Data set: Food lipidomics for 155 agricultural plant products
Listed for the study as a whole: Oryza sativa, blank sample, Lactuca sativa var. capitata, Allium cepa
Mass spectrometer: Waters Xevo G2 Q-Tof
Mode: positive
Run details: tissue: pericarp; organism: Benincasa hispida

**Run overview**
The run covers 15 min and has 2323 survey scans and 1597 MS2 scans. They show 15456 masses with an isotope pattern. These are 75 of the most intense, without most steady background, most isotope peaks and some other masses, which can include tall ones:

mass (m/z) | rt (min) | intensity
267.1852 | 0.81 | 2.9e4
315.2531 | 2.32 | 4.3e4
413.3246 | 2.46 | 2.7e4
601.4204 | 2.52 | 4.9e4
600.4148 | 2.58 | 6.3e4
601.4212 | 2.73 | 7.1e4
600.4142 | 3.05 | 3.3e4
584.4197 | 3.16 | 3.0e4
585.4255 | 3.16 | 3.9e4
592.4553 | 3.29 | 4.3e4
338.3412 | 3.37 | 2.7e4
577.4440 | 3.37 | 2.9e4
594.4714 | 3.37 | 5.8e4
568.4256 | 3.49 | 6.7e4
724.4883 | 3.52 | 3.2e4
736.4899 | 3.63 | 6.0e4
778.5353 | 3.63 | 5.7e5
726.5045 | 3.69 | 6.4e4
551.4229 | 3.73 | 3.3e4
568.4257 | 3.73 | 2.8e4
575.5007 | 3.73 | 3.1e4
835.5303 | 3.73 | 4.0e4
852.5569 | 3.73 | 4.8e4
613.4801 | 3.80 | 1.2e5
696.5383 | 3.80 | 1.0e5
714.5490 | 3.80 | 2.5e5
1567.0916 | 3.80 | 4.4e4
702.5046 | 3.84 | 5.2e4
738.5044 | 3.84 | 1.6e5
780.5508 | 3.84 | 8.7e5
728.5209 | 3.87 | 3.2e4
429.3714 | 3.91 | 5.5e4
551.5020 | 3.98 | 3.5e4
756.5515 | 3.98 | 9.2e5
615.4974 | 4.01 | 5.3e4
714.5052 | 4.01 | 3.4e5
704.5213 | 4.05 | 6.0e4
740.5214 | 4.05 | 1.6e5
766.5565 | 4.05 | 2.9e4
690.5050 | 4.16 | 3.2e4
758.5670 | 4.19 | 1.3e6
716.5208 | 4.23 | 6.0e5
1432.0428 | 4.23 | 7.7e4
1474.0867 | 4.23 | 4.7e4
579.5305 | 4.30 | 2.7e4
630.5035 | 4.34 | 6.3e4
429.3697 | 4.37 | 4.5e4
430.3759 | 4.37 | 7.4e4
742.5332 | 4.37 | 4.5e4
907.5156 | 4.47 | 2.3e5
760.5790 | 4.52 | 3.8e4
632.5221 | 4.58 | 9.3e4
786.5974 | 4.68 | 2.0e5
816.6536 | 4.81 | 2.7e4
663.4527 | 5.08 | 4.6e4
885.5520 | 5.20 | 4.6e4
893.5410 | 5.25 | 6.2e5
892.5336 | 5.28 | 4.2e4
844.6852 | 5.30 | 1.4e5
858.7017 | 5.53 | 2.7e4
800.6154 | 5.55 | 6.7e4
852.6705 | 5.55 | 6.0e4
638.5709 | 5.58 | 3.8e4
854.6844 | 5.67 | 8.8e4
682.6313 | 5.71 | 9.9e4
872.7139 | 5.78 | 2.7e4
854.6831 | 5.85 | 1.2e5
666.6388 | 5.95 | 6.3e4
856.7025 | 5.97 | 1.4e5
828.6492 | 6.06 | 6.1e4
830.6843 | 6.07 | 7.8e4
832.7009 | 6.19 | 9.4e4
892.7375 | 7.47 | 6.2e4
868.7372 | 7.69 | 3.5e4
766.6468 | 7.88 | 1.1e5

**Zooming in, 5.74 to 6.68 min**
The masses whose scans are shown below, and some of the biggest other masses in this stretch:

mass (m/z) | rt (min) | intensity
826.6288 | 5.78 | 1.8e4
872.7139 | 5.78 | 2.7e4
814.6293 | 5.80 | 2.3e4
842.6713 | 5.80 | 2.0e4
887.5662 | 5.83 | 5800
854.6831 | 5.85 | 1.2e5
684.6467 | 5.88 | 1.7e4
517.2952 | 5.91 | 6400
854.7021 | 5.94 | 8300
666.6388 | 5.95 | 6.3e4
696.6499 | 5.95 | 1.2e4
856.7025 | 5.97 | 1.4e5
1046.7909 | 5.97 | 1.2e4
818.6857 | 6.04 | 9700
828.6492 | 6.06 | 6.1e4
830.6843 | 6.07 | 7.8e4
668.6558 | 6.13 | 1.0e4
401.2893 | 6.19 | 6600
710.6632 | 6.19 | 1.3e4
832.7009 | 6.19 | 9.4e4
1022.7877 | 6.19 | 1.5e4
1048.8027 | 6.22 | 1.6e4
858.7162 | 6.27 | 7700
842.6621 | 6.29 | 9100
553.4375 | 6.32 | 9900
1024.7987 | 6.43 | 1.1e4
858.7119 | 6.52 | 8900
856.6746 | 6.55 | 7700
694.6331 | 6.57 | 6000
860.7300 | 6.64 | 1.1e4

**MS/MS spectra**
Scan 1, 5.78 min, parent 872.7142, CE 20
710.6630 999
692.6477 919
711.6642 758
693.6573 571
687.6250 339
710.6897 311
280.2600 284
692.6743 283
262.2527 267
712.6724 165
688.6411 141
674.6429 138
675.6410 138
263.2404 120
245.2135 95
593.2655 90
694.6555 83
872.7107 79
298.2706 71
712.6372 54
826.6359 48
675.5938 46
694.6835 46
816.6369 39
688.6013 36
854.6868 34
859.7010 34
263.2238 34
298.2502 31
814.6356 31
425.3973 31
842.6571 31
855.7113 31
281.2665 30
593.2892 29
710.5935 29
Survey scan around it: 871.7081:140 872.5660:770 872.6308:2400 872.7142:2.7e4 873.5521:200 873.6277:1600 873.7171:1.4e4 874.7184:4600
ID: Probably HexCer 44:1;O4, C50H97NO10, as [M+H]+. (p = 0.85).
Assigned peaks: 872.7107 = precursor; 711.6642 = C48H87O3+; 710.6630 = C44H88NO5+; 694.6835 = C48H88NO+; 694.6555 = C47H84NO2+; 693.6573 = C48H85O2+; 692.6743 = C48H86NO+; 688.6411 = C41H86NO6+; 675.6410 = C48H83O+; 674.6429 = C44H84NO3+; 262.2527 = C18H32N+

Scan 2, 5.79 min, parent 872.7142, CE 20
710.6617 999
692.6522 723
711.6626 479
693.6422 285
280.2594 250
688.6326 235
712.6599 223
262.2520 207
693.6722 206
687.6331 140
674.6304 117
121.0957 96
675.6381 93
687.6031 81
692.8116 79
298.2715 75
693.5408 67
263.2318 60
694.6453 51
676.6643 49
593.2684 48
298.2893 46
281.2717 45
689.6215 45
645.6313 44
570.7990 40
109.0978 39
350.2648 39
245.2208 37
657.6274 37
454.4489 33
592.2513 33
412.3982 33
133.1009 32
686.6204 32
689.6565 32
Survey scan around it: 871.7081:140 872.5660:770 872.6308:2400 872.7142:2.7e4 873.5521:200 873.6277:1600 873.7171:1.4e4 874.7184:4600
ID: C50H98NO10+; most likely C50H97NO10 as [M+H]+. No structure assigned. (p = 0.75).
Assigned peaks: 712.6599 = C47H86NO3+; 710.6617 = C44H88NO5+; 693.6722 = C45H89O4+; 693.6422 = C44H85O5+; 692.6522 = C44H86NO4+; 689.6215 = C41H85O7+; 676.6643 = C44H86NO3+; 675.6381 = C48H83O+; 674.6304 = C40H84NO6+; 645.6313 = C47H81+; 298.2715 = C18H36NO2+; 262.2520 = C18H32N+

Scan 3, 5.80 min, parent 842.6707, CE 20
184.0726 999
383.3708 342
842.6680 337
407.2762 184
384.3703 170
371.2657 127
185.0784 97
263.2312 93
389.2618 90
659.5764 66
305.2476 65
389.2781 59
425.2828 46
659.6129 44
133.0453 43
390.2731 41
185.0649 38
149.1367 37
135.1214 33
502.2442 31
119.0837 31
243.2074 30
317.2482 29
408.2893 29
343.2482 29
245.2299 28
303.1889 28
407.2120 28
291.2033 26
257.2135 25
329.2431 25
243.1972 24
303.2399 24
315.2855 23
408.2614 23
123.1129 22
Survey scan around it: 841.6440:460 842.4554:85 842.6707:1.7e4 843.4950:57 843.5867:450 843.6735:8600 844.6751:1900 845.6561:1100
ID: Probably PC 40:2, C48H92NO8P, as [M+H]+. This scan alone may not settle the call. (p = 0.79).
Assigned peaks: 842.6680 = precursor; 390.2731 = C20H41NO4P+; 383.3708 = C28H47+; 305.2476 = C20H33O2+; 184.0726 = C5H15NO4P+

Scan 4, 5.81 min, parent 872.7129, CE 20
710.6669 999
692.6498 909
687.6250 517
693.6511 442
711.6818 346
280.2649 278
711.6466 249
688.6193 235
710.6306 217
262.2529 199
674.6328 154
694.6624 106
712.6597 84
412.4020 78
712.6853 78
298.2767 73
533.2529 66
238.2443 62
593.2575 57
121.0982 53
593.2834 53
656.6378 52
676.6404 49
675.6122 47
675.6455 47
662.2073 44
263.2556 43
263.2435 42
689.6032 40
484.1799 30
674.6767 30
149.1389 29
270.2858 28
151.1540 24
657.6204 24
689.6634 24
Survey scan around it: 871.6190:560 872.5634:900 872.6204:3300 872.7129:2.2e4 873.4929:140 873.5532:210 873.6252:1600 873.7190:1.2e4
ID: C50H98NO10+; most likely C50H97NO10 as [M+H]+. No structure assigned. (p = 0.90).
Assigned peaks: 712.6597 = C47H86NO3+; 711.6818 = C45H91O5+; 711.6466 = C44H87O6+; 710.6669 = C44H88NO5+; 710.6306 = C43H84NO6+; 692.6498 = C44H86NO4+; 676.6404 = C47H82NO+; 675.6455 = C48H83O+; 675.6122 = C40H83O7+; 674.6328 = C40H84NO6+; 298.2767 = C18H36NO2+; 280.2649 = C18H34NO+; 262.2529 = C18H32N+

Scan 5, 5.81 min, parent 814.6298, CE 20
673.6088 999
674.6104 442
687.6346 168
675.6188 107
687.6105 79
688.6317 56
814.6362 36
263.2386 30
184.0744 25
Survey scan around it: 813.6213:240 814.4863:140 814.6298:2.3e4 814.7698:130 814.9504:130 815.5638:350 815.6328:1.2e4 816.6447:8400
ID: Lipid: PE 41:2 (C46H88NO8P, [M+H]+).

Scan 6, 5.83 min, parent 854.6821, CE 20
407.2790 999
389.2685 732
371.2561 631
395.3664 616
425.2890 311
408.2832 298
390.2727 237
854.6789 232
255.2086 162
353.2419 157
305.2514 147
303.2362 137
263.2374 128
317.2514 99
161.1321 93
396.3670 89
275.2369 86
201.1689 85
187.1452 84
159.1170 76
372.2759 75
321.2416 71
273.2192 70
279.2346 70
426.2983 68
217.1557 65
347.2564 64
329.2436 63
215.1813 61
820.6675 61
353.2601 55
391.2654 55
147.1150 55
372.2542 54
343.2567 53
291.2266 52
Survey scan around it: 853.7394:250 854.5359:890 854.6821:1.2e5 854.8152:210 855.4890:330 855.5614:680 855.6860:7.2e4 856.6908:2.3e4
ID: C53H92NO7+; most likely C53H88O7 as [M+NH4]+. No structure assigned. (p = 0.91).
Chance of each structure for C53H88O7 [M+NH4]+: 0.15 C=C(C)C(CC)CCC(C)C1CCC2C3CC=C4CC(OC5OC(COC(=O)CCCCCCCC=CCC=CCCCCC)C(O)C(O)C5O)CCC4(C)C3CCC12C; 0.04 CCCCCC=CCC=CCCCCCCCC(=O)C(O)C1OC(OC2CCC3(C)C(=CCC4C3CCC3(C)C(C(C)C=CC(CC)C(C)C)CCC43)C2)C(O)C(O)C1O (in silico); 0.81 something else
Assigned peaks: 854.6789 = precursor; 426.2983 = C27H40NO3+; 425.2890 = C24H41O6+; 407.2790 = C24H39O5+; 395.3664 = C29H47+; 389.2685 = C24H37O4+; 372.2759 = C20H38NO5+; 372.2542 = C23H34NO3+; 371.2561 = C24H35O3+; 347.2564 = C22H35O3+; 321.2416 = C20H33O3+; 279.2346 = C18H31O2+; 275.2369 = C19H31O+; 273.2192 = C19H29O+; 263.2374 = C18H31O+; 255.2086 = C19H27+; 215.1813 = C16H23+; 161.1321 = C12H17+; 159.1170 = C12H15+

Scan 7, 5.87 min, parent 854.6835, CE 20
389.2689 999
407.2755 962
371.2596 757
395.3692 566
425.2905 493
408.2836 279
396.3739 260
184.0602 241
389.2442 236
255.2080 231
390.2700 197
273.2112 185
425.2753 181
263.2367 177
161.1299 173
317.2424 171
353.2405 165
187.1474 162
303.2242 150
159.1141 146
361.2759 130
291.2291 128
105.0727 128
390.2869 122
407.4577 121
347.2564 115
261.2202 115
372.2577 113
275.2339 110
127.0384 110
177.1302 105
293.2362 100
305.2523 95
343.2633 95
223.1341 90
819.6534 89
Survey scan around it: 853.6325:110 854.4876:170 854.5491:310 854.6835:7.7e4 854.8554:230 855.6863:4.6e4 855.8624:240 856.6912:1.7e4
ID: Ion formula C53H92NO7+; adduct and structure open. (p = 0.93).
Assigned peaks: 819.6534 = C53H87O6+ loss of H2O + NH3; 425.2905 = C24H41O6+; 407.4577 = C29H59+; 395.3692 = C29H47+; 390.2869 = C20H40NO6+; 389.2689 = C24H37O4+; 389.2442 = C27H33O2+; 371.2596 = C24H35O3+; 361.2759 = C23H37O3+; 347.2564 = C22H35O3+; 343.2633 = C23H35O2+; 291.2291 = C19H31O2+; 275.2339 = C19H31O+; 263.2367 = C18H31O+; 261.2202 = C18H29O+; 255.2080 = C19H27+; 223.1341 = C13H19O3+; 187.1474 = C14H19+; 184.0602 = C8H10NO4+; 127.0384 = C6H7O3+

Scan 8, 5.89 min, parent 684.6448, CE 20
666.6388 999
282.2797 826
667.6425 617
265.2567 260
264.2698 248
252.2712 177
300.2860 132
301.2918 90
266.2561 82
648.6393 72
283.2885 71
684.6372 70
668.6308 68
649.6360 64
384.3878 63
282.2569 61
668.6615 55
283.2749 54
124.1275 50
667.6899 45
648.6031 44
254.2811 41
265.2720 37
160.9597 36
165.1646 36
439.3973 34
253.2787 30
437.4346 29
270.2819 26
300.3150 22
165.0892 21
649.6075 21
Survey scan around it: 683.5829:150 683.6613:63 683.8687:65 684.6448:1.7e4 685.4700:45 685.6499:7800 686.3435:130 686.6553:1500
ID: A weak lead: Cer 42:0;O4, C42H85NO5, [M+H]+. (p = 0.51).
Assigned peaks: 666.6388 = C42H84NO4+ loss of H2O; 384.3878 = C24H50NO2+; 301.2918 = C22H37+; 282.2797 = C18H36NO+; 264.2698 = C18H34N+; 252.2712 = C17H34N+

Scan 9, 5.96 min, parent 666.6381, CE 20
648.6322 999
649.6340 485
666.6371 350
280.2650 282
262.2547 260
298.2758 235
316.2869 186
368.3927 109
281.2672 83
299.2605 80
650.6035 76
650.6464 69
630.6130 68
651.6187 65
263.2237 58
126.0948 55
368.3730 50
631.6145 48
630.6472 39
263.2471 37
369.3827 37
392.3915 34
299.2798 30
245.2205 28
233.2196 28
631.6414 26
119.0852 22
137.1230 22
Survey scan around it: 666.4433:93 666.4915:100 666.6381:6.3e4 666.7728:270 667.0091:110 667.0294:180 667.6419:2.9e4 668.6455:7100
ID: A weak lead: Cer 42:1;O3, C42H83NO4, [M+H]+. (p = 0.52).
Assigned peaks: 666.6371 = precursor; 650.6035 = C41H80NO4+ loss of CH4; 648.6322 = C42H82NO3+ loss of H2O; 630.6130 = C42H80NO2+ loss of 2 H2O; 368.3927 = C24H50NO+; 316.2869 = C18H38NO3+; 298.2758 = C18H36NO2+; 280.2650 = C18H34NO+; 263.2237 = C14H31O4+; 262.2547 = C18H32N+

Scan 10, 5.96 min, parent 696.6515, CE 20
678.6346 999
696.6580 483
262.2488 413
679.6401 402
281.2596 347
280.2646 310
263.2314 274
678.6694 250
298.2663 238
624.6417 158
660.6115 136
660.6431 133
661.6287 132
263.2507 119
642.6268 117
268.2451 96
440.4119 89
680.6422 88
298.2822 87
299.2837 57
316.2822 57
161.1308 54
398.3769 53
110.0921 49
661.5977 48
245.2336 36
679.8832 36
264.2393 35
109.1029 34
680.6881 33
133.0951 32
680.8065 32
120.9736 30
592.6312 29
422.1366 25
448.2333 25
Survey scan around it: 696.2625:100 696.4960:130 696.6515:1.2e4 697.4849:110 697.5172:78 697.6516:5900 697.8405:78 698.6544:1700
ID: A weak lead: Cer 43:1;O4, C43H85NO5, [M+H]+. (p = 0.58).
Assigned peaks: 696.6580 = precursor; 678.6346 = C43H84NO4+ loss of H2O; 440.4119 = C27H54NO3+; 316.2822 = C18H38NO3+; 280.2646 = C18H34NO+; 161.1308 = C12H17+

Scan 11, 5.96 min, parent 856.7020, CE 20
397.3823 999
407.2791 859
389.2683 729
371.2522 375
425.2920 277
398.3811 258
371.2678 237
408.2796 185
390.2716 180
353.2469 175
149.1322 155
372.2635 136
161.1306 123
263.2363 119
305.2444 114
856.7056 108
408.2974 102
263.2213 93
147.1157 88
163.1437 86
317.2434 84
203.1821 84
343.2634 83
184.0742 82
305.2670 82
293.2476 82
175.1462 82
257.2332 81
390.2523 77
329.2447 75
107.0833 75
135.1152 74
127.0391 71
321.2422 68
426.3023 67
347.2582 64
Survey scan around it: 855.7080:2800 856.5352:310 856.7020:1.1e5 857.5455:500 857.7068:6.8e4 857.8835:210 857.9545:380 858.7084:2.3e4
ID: Ion formula C53H94NO7+; adduct and structure open. (p = 0.98).
Assigned peaks: 856.7056 = precursor; 426.3023 = C27H40NO3+; 425.2920 = C24H41O6+; 408.2974 = C20H42NO7+; 407.2791 = C24H39O5+; 398.3811 = C28H48N+; 397.3823 = C29H49+; 390.2523 = C19H36NO7+; 389.2683 = C24H37O4+; 353.2469 = C24H33O2+; 347.2582 = C22H35O3+; 343.2634 = C23H35O2+; 329.2447 = C22H33O2+; 321.2422 = C20H33O3+; 305.2670 = C17H37O4+; 305.2444 = C20H33O2+; 293.2476 = C19H33O2+; 263.2363 = C18H31O+; 263.2213 = C14H31O4+; 175.1462 = C13H19+; 149.1322 = C11H17+; 147.1157 = C11H15+; 135.1152 = C10H15+; 127.0391 = C6H7O3+

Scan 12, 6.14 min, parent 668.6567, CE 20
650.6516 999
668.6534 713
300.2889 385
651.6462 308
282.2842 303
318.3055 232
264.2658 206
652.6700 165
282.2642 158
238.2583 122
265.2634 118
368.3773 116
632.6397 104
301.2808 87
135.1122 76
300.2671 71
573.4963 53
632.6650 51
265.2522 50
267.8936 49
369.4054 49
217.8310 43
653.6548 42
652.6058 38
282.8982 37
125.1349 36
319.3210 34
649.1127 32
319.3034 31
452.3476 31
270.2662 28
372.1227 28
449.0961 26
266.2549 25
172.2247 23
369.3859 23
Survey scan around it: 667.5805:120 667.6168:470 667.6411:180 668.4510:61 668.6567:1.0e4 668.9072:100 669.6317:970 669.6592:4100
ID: C42H86NO4+; most likely C42H85NO4 as [M+H]+. No structure assigned. This scan alone may not settle the call. (p = 0.74).
Assigned peaks: 668.6534 = precursor; 650.6516 = C42H84NO3+ loss of H2O; 632.6397 = C42H82NO2+ loss of 2 H2O; 369.4054 = C25H53O+; 300.2889 = C18H38NO2+; 300.2671 = C21H34N+; 265.2522 = C18H33O+; 264.2658 = C18H34N+

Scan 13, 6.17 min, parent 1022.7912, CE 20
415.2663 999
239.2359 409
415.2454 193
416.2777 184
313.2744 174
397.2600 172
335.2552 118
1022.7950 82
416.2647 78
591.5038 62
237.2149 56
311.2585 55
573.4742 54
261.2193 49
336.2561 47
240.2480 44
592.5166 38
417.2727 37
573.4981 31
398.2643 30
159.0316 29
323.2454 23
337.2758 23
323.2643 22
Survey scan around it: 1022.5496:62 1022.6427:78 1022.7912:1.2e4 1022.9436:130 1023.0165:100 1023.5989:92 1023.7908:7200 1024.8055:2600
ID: [M+NH4]+ of C59H104O12; a weak lead is CCC=CCC=CCC=CCCCCCCCC(=O)OCC(COC1OC(C(=O)O)C(O)C(O)C1OC(=O)CCCCCCCCCCCCCCC)OC(=O)CCCCCCCCCCCCCCC or something close to it. (p = 0.58). Likely class: Organooxygen compounds.
Assigned peaks: 1022.7950 = precursor; 591.5038 = C37H67O5+; 573.4742 = C33H65O7+; 416.2777 = C25H38NO4+; 416.2647 = C21H38NO7+; 397.2600 = C22H37O6+; 335.2552 = C21H35O3+; 313.2744 = C19H37O3+; 311.2585 = C19H35O3+; 261.2193 = C18H29O+; 239.2359 = C16H31O+

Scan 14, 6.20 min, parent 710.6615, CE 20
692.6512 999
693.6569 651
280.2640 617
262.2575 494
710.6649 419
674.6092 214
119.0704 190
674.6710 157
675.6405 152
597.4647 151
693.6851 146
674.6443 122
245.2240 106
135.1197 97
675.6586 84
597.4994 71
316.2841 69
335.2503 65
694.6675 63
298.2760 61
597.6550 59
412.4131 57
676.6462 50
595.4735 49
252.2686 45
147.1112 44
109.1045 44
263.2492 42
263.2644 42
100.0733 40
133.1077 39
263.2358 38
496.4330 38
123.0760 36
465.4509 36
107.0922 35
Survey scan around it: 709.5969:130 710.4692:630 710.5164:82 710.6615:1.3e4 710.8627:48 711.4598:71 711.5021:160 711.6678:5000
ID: C44H88NO5+; most likely C44H87NO5 as [M+H]+. No structure assigned. (p = 0.94).
Assigned peaks: 710.6649 = precursor; 692.6512 = C44H86NO4+ loss of H2O; 674.6443 = C44H84NO3+ loss of 2 H2O; 412.4131 = C26H54NO2+; 316.2841 = C18H38NO3+; 298.2760 = C18H36NO2+; 280.2640 = C18H34NO+; 252.2686 = C17H34N+; 245.2240 = C18H29+; 119.0704 = C5H11O3+

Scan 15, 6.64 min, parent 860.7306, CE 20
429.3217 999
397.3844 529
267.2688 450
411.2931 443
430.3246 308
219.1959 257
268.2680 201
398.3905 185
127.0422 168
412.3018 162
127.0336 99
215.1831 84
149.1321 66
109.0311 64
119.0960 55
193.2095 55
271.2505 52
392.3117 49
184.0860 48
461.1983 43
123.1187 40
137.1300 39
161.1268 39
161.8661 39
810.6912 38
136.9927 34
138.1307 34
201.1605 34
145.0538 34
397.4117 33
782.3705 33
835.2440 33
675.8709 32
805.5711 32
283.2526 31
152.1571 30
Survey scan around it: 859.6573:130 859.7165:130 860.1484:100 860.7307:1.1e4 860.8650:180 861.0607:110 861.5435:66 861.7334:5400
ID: Ion formula probably C53H98NO7+. (p = 0.80).
Assigned peaks: 429.3217 = C24H45O6+; 397.3844 = C29H49+; 267.2688 = C18H35O+; 219.1959 = C12H27O3+; 149.1321 = C11H17+

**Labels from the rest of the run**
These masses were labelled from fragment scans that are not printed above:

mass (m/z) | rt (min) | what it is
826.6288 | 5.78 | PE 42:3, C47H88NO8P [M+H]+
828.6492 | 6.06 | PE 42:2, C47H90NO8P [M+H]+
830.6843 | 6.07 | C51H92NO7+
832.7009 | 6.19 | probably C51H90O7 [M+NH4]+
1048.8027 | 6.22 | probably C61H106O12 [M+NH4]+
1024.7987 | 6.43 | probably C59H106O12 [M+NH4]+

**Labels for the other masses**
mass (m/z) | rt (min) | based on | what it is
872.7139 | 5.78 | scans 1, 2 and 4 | likely HexCer 44:1;O4, C50H97NO10 [M+H]+
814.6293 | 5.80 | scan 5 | PE 41:2, C46H88NO8P [M+H]+
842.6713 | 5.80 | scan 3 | likely PC 40:2, C48H92NO8P [M+H]+
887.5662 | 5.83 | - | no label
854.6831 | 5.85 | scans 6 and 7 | probably C53H88O7 [M+NH4]+
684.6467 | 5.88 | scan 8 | tentatively Cer 42:0;O4, C42H85NO5 [M+H]+
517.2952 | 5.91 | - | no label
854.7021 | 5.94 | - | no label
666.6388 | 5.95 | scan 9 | tentatively Cer 42:1;O3, C42H83NO4 [M+H]+
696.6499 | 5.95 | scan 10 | tentatively Cer 43:1;O4, C43H85NO5 [M+H]+
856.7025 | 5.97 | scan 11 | C53H94NO7+
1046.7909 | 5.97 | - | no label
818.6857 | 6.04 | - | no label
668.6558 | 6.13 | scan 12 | probably C42H85NO4 [M+H]+
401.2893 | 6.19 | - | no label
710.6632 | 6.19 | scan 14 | probably C44H87NO5 [M+H]+
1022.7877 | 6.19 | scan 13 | tentatively CCC=CCC=CCC=CCCCCCCCC(=O)OCC(COC1OC(C(=O)O)C(O)C(O)C1OC(=O)CCCCCCCCCCCCCCC)OC(=O)CCCCCCCCCCCCCCC or an isomer, C59H104O12 [M+NH4]+
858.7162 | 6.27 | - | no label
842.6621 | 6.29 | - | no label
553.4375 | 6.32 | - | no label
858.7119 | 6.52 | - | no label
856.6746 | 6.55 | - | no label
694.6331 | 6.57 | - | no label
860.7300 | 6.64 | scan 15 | tentatively C53H98NO7+